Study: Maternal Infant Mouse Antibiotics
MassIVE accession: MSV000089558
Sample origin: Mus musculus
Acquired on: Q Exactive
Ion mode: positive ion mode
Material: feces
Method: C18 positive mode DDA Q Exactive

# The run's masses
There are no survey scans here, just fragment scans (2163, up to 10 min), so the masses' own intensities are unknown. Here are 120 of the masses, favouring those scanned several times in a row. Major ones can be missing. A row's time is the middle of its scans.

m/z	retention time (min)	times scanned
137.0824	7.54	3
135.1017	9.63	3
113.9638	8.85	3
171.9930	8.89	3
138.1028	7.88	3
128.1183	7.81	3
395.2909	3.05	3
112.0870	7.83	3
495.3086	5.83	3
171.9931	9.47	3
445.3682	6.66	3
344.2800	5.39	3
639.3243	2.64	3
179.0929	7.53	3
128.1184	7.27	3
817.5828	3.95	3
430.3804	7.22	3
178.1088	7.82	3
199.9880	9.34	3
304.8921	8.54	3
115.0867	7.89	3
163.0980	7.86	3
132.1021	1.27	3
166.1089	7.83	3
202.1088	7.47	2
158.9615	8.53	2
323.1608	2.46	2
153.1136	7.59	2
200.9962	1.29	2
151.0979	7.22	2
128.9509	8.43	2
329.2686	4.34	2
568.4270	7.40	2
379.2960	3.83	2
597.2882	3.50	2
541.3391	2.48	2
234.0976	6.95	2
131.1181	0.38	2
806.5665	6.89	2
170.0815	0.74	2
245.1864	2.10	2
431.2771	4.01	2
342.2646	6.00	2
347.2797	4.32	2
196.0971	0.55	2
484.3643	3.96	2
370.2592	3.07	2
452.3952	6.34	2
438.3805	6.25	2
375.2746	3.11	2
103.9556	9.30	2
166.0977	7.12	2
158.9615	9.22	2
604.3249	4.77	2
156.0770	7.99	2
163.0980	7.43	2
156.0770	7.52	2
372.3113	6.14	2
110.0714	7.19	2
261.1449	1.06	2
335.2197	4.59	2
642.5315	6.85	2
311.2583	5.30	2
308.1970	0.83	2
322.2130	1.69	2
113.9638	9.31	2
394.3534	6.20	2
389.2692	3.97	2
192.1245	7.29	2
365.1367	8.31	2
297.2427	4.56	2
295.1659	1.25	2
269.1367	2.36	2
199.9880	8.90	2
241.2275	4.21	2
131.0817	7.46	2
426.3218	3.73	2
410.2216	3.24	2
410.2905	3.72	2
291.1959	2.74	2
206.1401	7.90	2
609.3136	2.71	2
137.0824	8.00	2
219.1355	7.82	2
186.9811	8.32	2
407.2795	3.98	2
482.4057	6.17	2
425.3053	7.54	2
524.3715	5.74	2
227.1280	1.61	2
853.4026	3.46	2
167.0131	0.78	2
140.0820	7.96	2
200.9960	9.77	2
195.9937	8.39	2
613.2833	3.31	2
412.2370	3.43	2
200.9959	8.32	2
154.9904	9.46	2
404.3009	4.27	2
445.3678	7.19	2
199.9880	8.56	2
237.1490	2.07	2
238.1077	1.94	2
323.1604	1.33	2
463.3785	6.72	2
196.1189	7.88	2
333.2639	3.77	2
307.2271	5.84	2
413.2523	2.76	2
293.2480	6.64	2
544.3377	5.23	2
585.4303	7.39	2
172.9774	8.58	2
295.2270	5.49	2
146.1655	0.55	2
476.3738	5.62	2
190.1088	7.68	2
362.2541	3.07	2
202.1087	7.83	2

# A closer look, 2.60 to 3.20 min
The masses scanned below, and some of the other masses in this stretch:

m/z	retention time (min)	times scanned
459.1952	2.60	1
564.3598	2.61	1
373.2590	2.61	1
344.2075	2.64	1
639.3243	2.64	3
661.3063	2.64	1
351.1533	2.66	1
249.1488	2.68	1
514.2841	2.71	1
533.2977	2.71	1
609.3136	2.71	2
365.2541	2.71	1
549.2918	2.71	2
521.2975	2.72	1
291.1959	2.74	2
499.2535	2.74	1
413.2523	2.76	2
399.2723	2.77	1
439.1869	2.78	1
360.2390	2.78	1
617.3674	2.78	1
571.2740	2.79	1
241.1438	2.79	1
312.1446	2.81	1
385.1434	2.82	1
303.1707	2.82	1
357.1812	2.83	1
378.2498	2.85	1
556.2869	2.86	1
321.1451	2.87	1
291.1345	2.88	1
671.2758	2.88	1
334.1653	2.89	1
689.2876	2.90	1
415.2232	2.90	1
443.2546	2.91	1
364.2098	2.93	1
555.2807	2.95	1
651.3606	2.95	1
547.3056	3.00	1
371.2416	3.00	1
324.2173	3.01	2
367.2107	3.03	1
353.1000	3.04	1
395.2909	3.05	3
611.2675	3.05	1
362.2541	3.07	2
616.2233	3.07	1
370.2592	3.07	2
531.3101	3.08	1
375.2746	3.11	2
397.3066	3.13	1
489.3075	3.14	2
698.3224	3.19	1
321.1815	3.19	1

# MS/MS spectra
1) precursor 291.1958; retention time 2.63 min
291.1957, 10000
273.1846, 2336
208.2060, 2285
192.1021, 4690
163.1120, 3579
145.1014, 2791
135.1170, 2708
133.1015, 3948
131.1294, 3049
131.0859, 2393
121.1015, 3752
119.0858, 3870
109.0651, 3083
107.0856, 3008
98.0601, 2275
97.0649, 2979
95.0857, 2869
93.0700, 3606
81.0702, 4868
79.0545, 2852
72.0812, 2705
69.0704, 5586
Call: Composition C18H27O3+; not identified further. Estimated probability 1.00.
Peak assignments:
  69.0704: C5H9+
  79.0545: C6H7+
  81.0702: C6H9+
  93.0700: C7H9+
  95.0857: C7H11+
  97.0649: C6H9O+
  107.0856: C8H11+
  109.0651: C7H9O+
  119.0858: C9H11+
  131.0859: C10H11+
  133.1015: C10H13+
  135.1170: C10H15+
  145.1014: C11H13+
  163.1120: C11H15O+
  273.1846: C18H25O2+
  291.1957: C18H27O3+ (precursor)

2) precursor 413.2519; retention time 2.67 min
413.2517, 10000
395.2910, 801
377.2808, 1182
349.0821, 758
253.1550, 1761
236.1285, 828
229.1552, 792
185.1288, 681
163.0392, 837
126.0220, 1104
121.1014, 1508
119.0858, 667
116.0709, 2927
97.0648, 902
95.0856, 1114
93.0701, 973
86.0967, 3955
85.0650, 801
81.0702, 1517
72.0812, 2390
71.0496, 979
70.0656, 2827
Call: Fragments with one fitting formula: 119.0858 C9H11+, 116.0709 C5H10NO2+, 97.0648 C6H9O+, 95.0856 C7H11+, 93.0701 C7H9+, 86.0967 C5H12N+, 85.0650 C5H9O+, 81.0702 C6H9+, 72.0812 C4H10N+, 71.0496 C4H7O+, 70.0656 C4H8N+. Often a marker: 86.0967 (leucine or isoleucine immonium), 70.0656 (proline immonium); isomers are possible.

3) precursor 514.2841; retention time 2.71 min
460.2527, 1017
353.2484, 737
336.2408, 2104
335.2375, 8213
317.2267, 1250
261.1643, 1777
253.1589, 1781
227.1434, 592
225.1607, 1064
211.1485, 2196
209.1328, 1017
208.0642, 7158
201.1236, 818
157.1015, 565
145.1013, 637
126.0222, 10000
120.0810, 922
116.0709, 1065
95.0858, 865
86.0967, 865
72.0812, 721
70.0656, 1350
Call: Composition C26H44NO7S+; not identified further. Estimated probability 1.00.
Peak assignments:
  70.0656: C4H8N+
  72.0812: C4H10N+
  86.0967: C5H12N+
  95.0858: C7H11+
  116.0709: C5H10NO2+
  120.0810: C8H10N+
  126.0222: C2H8NO3S+
  145.1013: C11H13+
  157.1015: C12H13+
  208.0642: C7H14NO4S+
  209.1328: C16H17+
  211.1485: C16H19+
  227.1434: C16H19O+
  253.1589: C18H21O+
  261.1643: C20H21+
  317.2267: C24H29+
  335.2375: C24H31O+
  353.2484: C24H33O2+
  460.2527: C26H38NO4S+

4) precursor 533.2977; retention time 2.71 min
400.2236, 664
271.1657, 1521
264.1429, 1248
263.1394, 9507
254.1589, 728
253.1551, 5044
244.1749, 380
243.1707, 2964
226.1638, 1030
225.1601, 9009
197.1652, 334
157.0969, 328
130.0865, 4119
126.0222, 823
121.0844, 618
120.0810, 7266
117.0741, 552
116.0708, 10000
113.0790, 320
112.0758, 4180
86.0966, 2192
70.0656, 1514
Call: Ion C27H41N4O7+, likely [M+H]+ of C27H40N4O7; structure open. Estimated probability 0.95.
Peak assignments:
  70.0656: C4H8N+
  86.0966: C5H12N+
  112.0758: C6H10NO+
  116.0708: C5H10NO2+
  120.0810: C8H10N+
  130.0865: C6H12NO2+
  225.1601: C12H21N2O2+
  243.1707: C12H23N2O3+
  253.1551: C13H21N2O3+
  263.1394: C14H19N2O3+
  271.1657: C13H23N2O4+
  400.2236: C22H30N3O4+

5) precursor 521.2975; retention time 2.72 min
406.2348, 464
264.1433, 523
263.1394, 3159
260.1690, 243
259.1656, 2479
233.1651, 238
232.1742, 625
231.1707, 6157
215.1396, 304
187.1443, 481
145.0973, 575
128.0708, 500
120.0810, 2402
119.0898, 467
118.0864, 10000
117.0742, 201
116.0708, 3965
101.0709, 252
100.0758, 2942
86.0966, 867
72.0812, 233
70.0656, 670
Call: Ion C26H41N4O7+, likely [M+H]+ of C26H40N4O7; structure open. Estimated probability 0.99. Likely class: Carboxylic acids and derivatives.
Peak assignments:
  70.0656: C4H8N+
  86.0966: C5H12N+
  100.0758: C5H10NO+
  116.0708: C5H10NO2+
  118.0864: C5H12NO2+
  120.0810: C8H10N+
  128.0708: C6H10NO2+
  145.0973: C6H13N2O2+
  187.1443: C9H19N2O2+
  231.1707: C11H23N2O3+
  259.1656: C12H23N2O4+
  263.1394: C14H19N2O3+
  406.2348: C21H32N3O5+

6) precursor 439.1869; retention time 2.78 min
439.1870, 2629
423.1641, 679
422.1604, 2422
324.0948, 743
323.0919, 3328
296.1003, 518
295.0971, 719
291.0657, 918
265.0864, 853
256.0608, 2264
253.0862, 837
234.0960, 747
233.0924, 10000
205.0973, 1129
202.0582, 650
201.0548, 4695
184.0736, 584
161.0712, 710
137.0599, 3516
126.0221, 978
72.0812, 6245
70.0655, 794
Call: Tentative composition C24H27N2O6+. Estimated probability 0.51.
Peak assignments:
  70.0655: C4H8N+
  72.0812: C4H10N+
  137.0599: C8H9O2+
  161.0712: C9H9N2O+
  201.0548: C12H9O3+
  205.0973: C11H13N2O2+
  233.0924: C12H13N2O3+
  253.0862: C16H13O3+
  256.0608: C14H10NO4+
  265.0864: C17H13O3+
  291.0657: C18H11O4+
  295.0971: C18H15O4+
  323.0919: C19H15O5+
  422.1604: C24H24NO6+
  439.1870: C24H27N2O6+ (precursor)

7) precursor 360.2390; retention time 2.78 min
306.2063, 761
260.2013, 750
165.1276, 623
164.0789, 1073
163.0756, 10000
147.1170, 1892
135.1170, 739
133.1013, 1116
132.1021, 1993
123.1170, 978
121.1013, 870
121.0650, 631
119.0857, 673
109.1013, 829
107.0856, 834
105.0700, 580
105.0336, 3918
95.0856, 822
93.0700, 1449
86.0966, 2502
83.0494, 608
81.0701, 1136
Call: Tentative composition C18H34NO6+. This ion alone may not settle the call. Estimated probability 0.69.
Peak assignments:
  81.0701: C6H9+
  83.0494: C5H7O+
  86.0966: C5H12N+
  93.0700: C7H9+
  95.0856: C7H11+
  105.0336: C7H5O+
  105.0700: C8H9+
  107.0856: C8H11+
  109.1013: C8H13+
  119.0857: C9H11+
  121.0650: C8H9O+
  123.1170: C9H15+
  132.1021: C6H14NO2+
  133.1013: C10H13+
  135.1170: C10H15+
  147.1170: C11H15+
  163.0756: C10H11O2+
  165.1276: C11H17O+
  260.2013: C17H26NO+
  306.2063: C18H28NO3+

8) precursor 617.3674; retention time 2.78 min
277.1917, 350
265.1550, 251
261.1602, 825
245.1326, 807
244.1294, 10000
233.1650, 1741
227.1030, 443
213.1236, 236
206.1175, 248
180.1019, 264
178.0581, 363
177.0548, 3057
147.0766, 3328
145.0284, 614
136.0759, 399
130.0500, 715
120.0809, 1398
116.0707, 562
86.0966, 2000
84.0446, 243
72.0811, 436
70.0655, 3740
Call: Composition C31H49N6O7+; not identified further. Estimated probability 0.99.
Peak assignments:
  70.0655: C4H8N+
  72.0811: C4H10N+
  86.0966: C5H12N+
  116.0707: C5H10NO2+
  120.0809: C8H10N+
  130.0500: C5H8NO3+
  145.0284: C9H5O2+
  147.0766: C5H11N2O3+
  177.0548: C10H9O3+
  227.1030: C10H15N2O4+
  233.1650: C14H21N2O+
  244.1294: C10H18N3O4+
  261.1602: C15H21N2O2+

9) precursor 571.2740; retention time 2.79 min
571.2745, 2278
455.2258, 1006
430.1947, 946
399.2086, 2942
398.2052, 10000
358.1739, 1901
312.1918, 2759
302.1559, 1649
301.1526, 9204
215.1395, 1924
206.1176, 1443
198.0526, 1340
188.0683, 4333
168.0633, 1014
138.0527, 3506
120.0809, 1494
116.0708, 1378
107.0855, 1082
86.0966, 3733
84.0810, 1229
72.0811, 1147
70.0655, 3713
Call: Ion C27H40N4NaO8+, likely [M+Na]+ of C27H40N4O8; structure open. This ion alone may not settle the call. Estimated probability 0.91.
Peak assignments:
  70.0655: C4H8N+
  72.0811: C4H10N+
  84.0810: C5H10N+
  86.0966: C5H12N+
  107.0855: C8H11+
  116.0708: C5H10NO2+
  120.0809: C8H10N+
  138.0527: C5H9NNaO2+
  168.0633: C6H11NNaO3+
  188.0683: C9H11NNaO2+
  198.0526: C10H9NNaO2+
  206.1176: C12H16NO2+
  215.1395: C10H19N2O3+
  301.1526: C15H22N2NaO3+
  312.1918: C15H26N3O4+
  358.1739: C17H25N3NaO4+
  398.2052: C20H29N3NaO4+
  430.1947: C20H29N3NaO6+
  455.2258: C22H32N4NaO5+
  571.2745: C27H40N4NaO8+ (precursor)

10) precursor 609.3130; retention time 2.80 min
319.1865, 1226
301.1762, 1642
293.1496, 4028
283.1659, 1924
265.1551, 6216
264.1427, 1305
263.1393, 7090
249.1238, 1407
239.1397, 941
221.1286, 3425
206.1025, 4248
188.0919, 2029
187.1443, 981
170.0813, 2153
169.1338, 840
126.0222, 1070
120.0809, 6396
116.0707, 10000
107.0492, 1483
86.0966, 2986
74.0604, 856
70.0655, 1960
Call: Ion C29H45N4O10+, likely [M+H]+ of C29H44N4O10; structure open. Estimated probability 0.91.
Peak assignments:
  70.0655: C4H8N+
  74.0604: C3H8NO+
  86.0966: C5H12N+
  107.0492: C7H7O+
  116.0707: C5H10NO2+
  120.0809: C8H10N+
  169.1338: C9H17N2O+
  170.0813: C8H12NO3+
  187.1443: C9H19N2O2+
  188.0919: C8H14NO4+
  206.1025: C8H16NO5+
  221.1286: C12H17N2O2+
  239.1397: C12H19N2O3+
  249.1238: C13H17N2O3+
  263.1393: C14H19N2O3+
  265.1551: C14H21N2O3+
  283.1659: C14H23N2O4+
  293.1496: C15H21N2O4+
  301.1762: C14H25N2O5+
  319.1865: C14H27N2O6+

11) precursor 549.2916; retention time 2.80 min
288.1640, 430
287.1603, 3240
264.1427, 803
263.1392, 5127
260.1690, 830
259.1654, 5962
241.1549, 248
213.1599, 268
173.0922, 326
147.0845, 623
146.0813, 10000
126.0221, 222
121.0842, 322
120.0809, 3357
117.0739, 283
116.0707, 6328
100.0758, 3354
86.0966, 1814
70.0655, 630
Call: Elutes with scan 9, and together they fit one molecule, C27H40N4O8, as [M+Na]+ there and [M+H]+ here. That would make the ion C27H41N4O8+.
Peak assignments:
  70.0655: C4H8N+
  86.0966: C5H12N+
  100.0758: C5H10NO+
  116.0707: C5H10NO2+
  120.0809: C8H10N+
  146.0813: C6H12NO3+
  259.1654: C12H23N2O4+
  263.1392: C14H19N2O3+
  287.1603: C13H23N2O5+

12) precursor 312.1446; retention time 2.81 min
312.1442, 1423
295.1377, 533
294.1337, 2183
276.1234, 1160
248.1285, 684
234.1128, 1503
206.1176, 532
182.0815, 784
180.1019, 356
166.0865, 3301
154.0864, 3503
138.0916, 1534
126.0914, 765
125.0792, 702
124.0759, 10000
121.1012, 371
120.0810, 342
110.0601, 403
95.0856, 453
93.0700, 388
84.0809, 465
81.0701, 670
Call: Composition C15H22NO6+; not identified further. Estimated probability 1.00.
Peak assignments:
  81.0701: C6H9+
  84.0809: C5H10N+
  95.0856: C7H11+
  110.0601: C6H8NO+
  124.0759: C7H10NO+
  126.0914: C7H12NO+
  138.0916: C8H12NO+
  154.0864: C8H12NO2+
  166.0865: C9H12NO2+
  182.0815: C9H12NO3+
  206.1176: C12H16NO2+
  234.1128: C13H16NO3+
  248.1285: C14H18NO3+
  276.1234: C15H18NO4+
  294.1337: C15H20NO5+
  312.1442: C15H22NO6+ (precursor)
Candidates for C15H21NO6 [M+H]+, with the chance of each:
  Domoic acid, CC(=CC=CC(C)C(=O)O)C1CNC(C(=O)O)C1CC(=O)O 0.14
  other 0.86

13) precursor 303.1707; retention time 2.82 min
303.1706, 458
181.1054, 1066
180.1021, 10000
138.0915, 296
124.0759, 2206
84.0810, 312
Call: Tentative composition C17H23N2O3+. Estimated probability 0.53.
Peak assignments:
  124.0759: C7H10NO+
  180.1021: C10H14NO2+
  303.1706: C17H23N2O3+ (precursor)

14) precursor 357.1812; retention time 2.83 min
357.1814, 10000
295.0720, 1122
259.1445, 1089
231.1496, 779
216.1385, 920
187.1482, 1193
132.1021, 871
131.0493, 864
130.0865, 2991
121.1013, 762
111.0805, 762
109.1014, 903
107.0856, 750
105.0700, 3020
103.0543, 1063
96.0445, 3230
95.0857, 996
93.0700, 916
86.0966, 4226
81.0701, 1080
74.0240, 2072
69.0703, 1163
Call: Formula only (level 4): C20H24N2O4, [M+H]+.
Peak assignments:
  69.0703: C5H9+
  74.0240: C2H4NO2+
  81.0701: C6H9+
  86.0966: C5H12N+
  93.0700: C7H9+
  95.0857: C7H11+
  96.0445: C5H6NO+
  103.0543: C8H7+
  105.0700: C8H9+
  107.0856: C8H11+
  109.1014: C8H13+
  111.0805: C7H11O+
  130.0865: C6H12NO2+
  131.0493: C9H7O+
  132.1021: C6H14NO2+
  187.1482: C14H19+
  216.1385: C14H18NO+
  231.1496: C14H19N2O+
  259.1445: C15H19N2O2+
  357.1814: C20H25N2O4+ (precursor)

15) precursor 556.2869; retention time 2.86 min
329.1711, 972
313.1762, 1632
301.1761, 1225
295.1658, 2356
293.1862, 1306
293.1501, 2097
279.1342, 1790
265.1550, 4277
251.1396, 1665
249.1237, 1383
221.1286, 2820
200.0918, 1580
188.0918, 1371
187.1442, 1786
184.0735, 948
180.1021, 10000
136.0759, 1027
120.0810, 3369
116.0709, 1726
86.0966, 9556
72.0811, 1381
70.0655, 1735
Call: Ion C26H42N3O10+, likely [M+H]+ of C26H41N3O10; structure open. Estimated probability 0.94.
Peak assignments:
  70.0655: C4H8N+
  72.0811: C4H10N+
  86.0966: C5H12N+
  116.0709: C5H10NO2+
  120.0810: C8H10N+
  136.0759: C8H10NO+
  180.1021: C10H14NO2+
  187.1442: C9H19N2O2+
  188.0918: C8H14NO4+
  200.0918: C9H14NO4+
  221.1286: C12H17N2O2+
  249.1237: C13H17N2O3+
  251.1396: C13H19N2O3+
  265.1550: C14H21N2O3+
  279.1342: C14H19N2O4+
  293.1501: C15H21N2O4+
  293.1862: C16H25N2O3+
  295.1658: C15H23N2O4+
  301.1761: C14H25N2O5+
  313.1762: C15H25N2O5+
  329.1711: C15H25N2O6+
Candidates for C26H41N3O10 [M+H]+, with the chance of each:
  COC(=O)C(Cc1ccccc1)NC(=O)C(CC(C)C)NC(=O)C(NCC(=O)C(O)C(O)C(O)CO)C(C)O (in silico) 0.17
  other 0.83

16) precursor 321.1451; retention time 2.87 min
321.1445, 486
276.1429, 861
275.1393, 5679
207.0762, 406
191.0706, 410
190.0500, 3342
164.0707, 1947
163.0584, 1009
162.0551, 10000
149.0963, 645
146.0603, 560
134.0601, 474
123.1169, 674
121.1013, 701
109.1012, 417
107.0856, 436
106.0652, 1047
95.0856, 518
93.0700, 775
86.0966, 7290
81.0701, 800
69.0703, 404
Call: Ion C16H21N2O5+, likely [M+H]+ of C16H20N2O5; structure open. Estimated probability 0.96.
Peak assignments:
  69.0703: C5H9+
  81.0701: C6H9+
  86.0966: C5H12N+
  93.0700: C7H9+
  95.0856: C7H11+
  106.0652: C7H8N+
  107.0856: C8H11+
  109.1012: C8H13+
  123.1169: C9H15+
  134.0601: C8H8NO+
  146.0603: C9H8NO+
  149.0963: C10H13O+
  162.0551: C9H8NO2+
  164.0707: C9H10NO2+
  190.0500: C10H8NO3+
  191.0706: C11H11O3+
  207.0762: C10H11N2O3+
  275.1393: C15H19N2O3+
  321.1445: C16H21N2O5+ (precursor)

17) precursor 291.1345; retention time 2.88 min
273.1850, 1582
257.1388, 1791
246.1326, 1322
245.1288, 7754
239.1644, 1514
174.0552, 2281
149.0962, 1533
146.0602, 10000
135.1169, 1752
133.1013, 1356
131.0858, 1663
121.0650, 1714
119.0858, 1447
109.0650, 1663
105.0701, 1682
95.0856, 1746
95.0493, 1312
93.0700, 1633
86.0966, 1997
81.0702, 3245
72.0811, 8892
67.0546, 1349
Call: Ion C15H19N2O4+, likely [M+H]+ of C15H18N2O4; structure open. Estimated probability 0.94.
Peak assignments:
  67.0546: C5H7+
  72.0811: C4H10N+
  81.0702: C6H9+
  86.0966: C5H12N+
  93.0700: C7H9+
  95.0493: C6H7O+
  95.0856: C7H11+
  105.0701: C8H9+
  109.0650: C7H9O+
  119.0858: C9H11+
  121.0650: C8H9O+
  131.0858: C10H11+
  133.1013: C10H13+
  135.1169: C10H15+
  146.0602: C9H8NO+
  149.0962: C10H13O+
  174.0552: C10H8NO2+
  245.1288: C14H17N2O2+

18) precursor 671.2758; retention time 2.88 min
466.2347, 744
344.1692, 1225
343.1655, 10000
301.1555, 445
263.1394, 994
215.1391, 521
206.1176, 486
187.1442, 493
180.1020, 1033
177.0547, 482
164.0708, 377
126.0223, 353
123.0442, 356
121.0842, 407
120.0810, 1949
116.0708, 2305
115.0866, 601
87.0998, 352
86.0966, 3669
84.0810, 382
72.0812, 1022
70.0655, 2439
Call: Candidate ion formulas, none certain: C41H39N2O7+ 0.10. Fragments with one fitting formula: 120.0810 C8H10N+, 116.0708 C5H10NO2+, 115.0866 C5H11N2O+, 86.0966 C5H12N+, 72.0812 C4H10N+, 70.0655 C4H8N+. Often a marker: 120.0810 (phenylalanine immonium), 86.0966 (leucine or isoleucine immonium), 70.0655 (proline immonium); isomers are possible.

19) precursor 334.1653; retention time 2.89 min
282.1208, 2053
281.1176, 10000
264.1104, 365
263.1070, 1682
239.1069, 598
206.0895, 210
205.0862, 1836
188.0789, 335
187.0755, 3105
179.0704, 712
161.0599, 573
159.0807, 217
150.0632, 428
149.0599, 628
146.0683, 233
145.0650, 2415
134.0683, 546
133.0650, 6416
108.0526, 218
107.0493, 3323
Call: Ion C18H24NO5+, likely [M+NH4]+ of C18H20O5; structure open. Estimated probability 0.97.
Peak assignments:
  107.0493: C7H7O+
  133.0650: C9H9O+
  145.0650: C10H9O+
  149.0599: C9H9O2+
  161.0599: C10H9O2+
  179.0704: C10H11O3+
  187.0755: C12H11O2+
  205.0862: C12H13O3+
  239.1069: C16H15O2+
  263.1070: C18H15O2+
  281.1176: C18H17O3+

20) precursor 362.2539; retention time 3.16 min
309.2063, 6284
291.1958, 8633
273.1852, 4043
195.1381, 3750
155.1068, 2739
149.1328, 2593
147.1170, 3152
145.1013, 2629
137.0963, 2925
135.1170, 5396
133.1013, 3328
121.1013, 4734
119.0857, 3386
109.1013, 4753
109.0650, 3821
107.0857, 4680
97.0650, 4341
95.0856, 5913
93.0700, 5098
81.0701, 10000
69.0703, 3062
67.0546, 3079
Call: Ion C18H36NO6+, likely [M+NH4]+ of C18H32O6; structure open. Estimated probability 0.97.
Peak assignments:
  67.0546: C5H7+
  69.0703: C5H9+
  81.0701: C6H9+
  93.0700: C7H9+
  95.0856: C7H11+
  97.0650: C6H9O+
  107.0857: C8H11+
  109.0650: C7H9O+
  109.1013: C8H13+
  119.0857: C9H11+
  133.1013: C10H13+
  135.1170: C10H15+
  137.0963: C9H13O+
  145.1013: C11H13+
  147.1170: C11H15+
  149.1328: C11H17+
  155.1068: C9H15O2+
  195.1381: C12H19O2+
  273.1852: C18H25O2+
  291.1958: C18H27O3+
  309.2063: C18H29O4+
Candidates for C18H32O6 [M+NH4]+, with the chance of each:
  delta14-10-PhytoF, CCC(O)C=CC1OC(C(O)CCCCCCCC(=O)O)CC1O 0.12
  delta14-9-PhytoF, CCC(O)C=CC(O)C1CC(O)C(CCCCCCCC(=O)O)O1 0.06
  FA 18:2+4O, CCC(O)C1CC(O)C(C=CC(O)CCCCCCCC(=O)O)O1 0.06
  delta10-13-PhytoF, CCC1OC(C(O)C=CC(O)CCCCCCCC(=O)O)CC1O 0.05
  other 0.71

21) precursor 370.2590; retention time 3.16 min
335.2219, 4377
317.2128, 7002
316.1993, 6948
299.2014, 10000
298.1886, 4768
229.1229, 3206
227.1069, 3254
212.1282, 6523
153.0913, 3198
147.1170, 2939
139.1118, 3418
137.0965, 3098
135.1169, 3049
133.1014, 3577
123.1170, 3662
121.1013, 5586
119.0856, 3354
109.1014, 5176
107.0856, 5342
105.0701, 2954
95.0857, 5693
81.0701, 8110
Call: Tentative composition C20H36NO5+. This scan alone may not settle the call. Estimated probability 0.88.
Peak assignments:
  81.0701: C6H9+
  95.0857: C7H11+
  105.0701: C8H9+
  107.0856: C8H11+
  109.1014: C8H13+
  119.0856: C9H11+
  123.1170: C9H15+
  133.1014: C10H13+
  135.1169: C10H15+
  137.0965: C9H13O+
  139.1118: C9H15O+
  147.1170: C11H15+
  153.0913: C9H13O2+
  212.1282: C11H18NO3+
  299.2014: C20H27O2+
  335.2219: C20H31O4+

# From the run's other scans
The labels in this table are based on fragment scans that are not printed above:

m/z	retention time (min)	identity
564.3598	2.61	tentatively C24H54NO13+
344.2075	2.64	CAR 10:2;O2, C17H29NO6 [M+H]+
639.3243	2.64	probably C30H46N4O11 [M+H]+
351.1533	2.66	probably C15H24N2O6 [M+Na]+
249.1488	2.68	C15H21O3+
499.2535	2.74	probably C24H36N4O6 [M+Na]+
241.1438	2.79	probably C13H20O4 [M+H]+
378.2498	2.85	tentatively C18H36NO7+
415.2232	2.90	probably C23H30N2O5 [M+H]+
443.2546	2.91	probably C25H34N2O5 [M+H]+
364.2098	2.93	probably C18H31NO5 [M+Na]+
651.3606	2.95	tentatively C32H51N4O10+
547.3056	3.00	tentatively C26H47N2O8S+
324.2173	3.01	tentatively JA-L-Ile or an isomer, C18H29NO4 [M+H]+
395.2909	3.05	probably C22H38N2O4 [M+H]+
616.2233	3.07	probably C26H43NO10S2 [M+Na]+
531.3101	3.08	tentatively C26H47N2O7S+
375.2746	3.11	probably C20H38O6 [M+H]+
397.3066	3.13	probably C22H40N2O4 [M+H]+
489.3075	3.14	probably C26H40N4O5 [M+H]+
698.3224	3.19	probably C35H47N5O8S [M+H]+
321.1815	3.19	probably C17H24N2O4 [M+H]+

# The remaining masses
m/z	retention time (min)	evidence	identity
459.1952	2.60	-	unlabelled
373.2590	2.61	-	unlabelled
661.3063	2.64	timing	probably [M+Na]+ of the molecule that gives 639.3243 (C30H46N4O11)
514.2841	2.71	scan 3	C26H44NO7S+
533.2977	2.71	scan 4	probably C27H40N4O7 [M+H]+
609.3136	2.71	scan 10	probably C29H44N4O10 [M+H]+
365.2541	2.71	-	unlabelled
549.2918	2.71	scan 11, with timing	probably [M+H]+ of the molecule that gives 571.2740 (C27H40N4O8)
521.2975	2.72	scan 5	probably C26H40N4O7 [M+H]+
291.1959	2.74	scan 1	C18H27O3+
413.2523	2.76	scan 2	unlabelled
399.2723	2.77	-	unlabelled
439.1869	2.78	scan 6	tentatively C24H27N2O6+
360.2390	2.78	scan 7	tentatively C18H34NO6+
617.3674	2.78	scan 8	C31H49N6O7+
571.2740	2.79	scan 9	probably C27H40N4O8 [M+Na]+
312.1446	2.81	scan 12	C15H22NO6+
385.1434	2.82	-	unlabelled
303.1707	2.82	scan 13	tentatively C17H23N2O3+
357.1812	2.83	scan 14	probably C20H24N2O4 [M+H]+
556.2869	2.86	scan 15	probably C26H41N3O10 [M+H]+
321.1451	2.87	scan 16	probably C16H20N2O5 [M+H]+
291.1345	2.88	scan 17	probably C15H18N2O4 [M+H]+
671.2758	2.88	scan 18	unlabelled
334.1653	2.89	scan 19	probably C18H20O5 [M+NH4]+
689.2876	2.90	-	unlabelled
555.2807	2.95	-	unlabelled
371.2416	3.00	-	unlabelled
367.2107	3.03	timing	probably [M+Na]+ of the molecule that gives 362.2541 (C18H32O6)
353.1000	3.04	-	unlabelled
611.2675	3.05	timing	probably [M+NH4]+ of the molecule that gives 616.2233 (C26H43NO10S2)
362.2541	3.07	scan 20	probably C18H32O6 [M+NH4]+
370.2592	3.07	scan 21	tentatively C20H36NO5+

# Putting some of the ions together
- At 2.64 min, 2 masses probably come from one molecule, C30H46N4O11: 639.3243 [M+H]+ and 661.3063 [M+Na]+.
- At 2.79 min, 2 masses probably come from one molecule, C27H40N4O8: 571.2740 [M+Na]+ and 549.2918 [M+H]+.
- At 3.07 min, 2 masses probably come from one molecule, C18H32O6: 362.2541 [M+NH4]+ and 367.2107 [M+Na]+.
- At 3.07 min, 2 masses probably come from one molecule, C26H43NO10S2: 616.2233 [M+Na]+ and 611.2675 [M+NH4]+.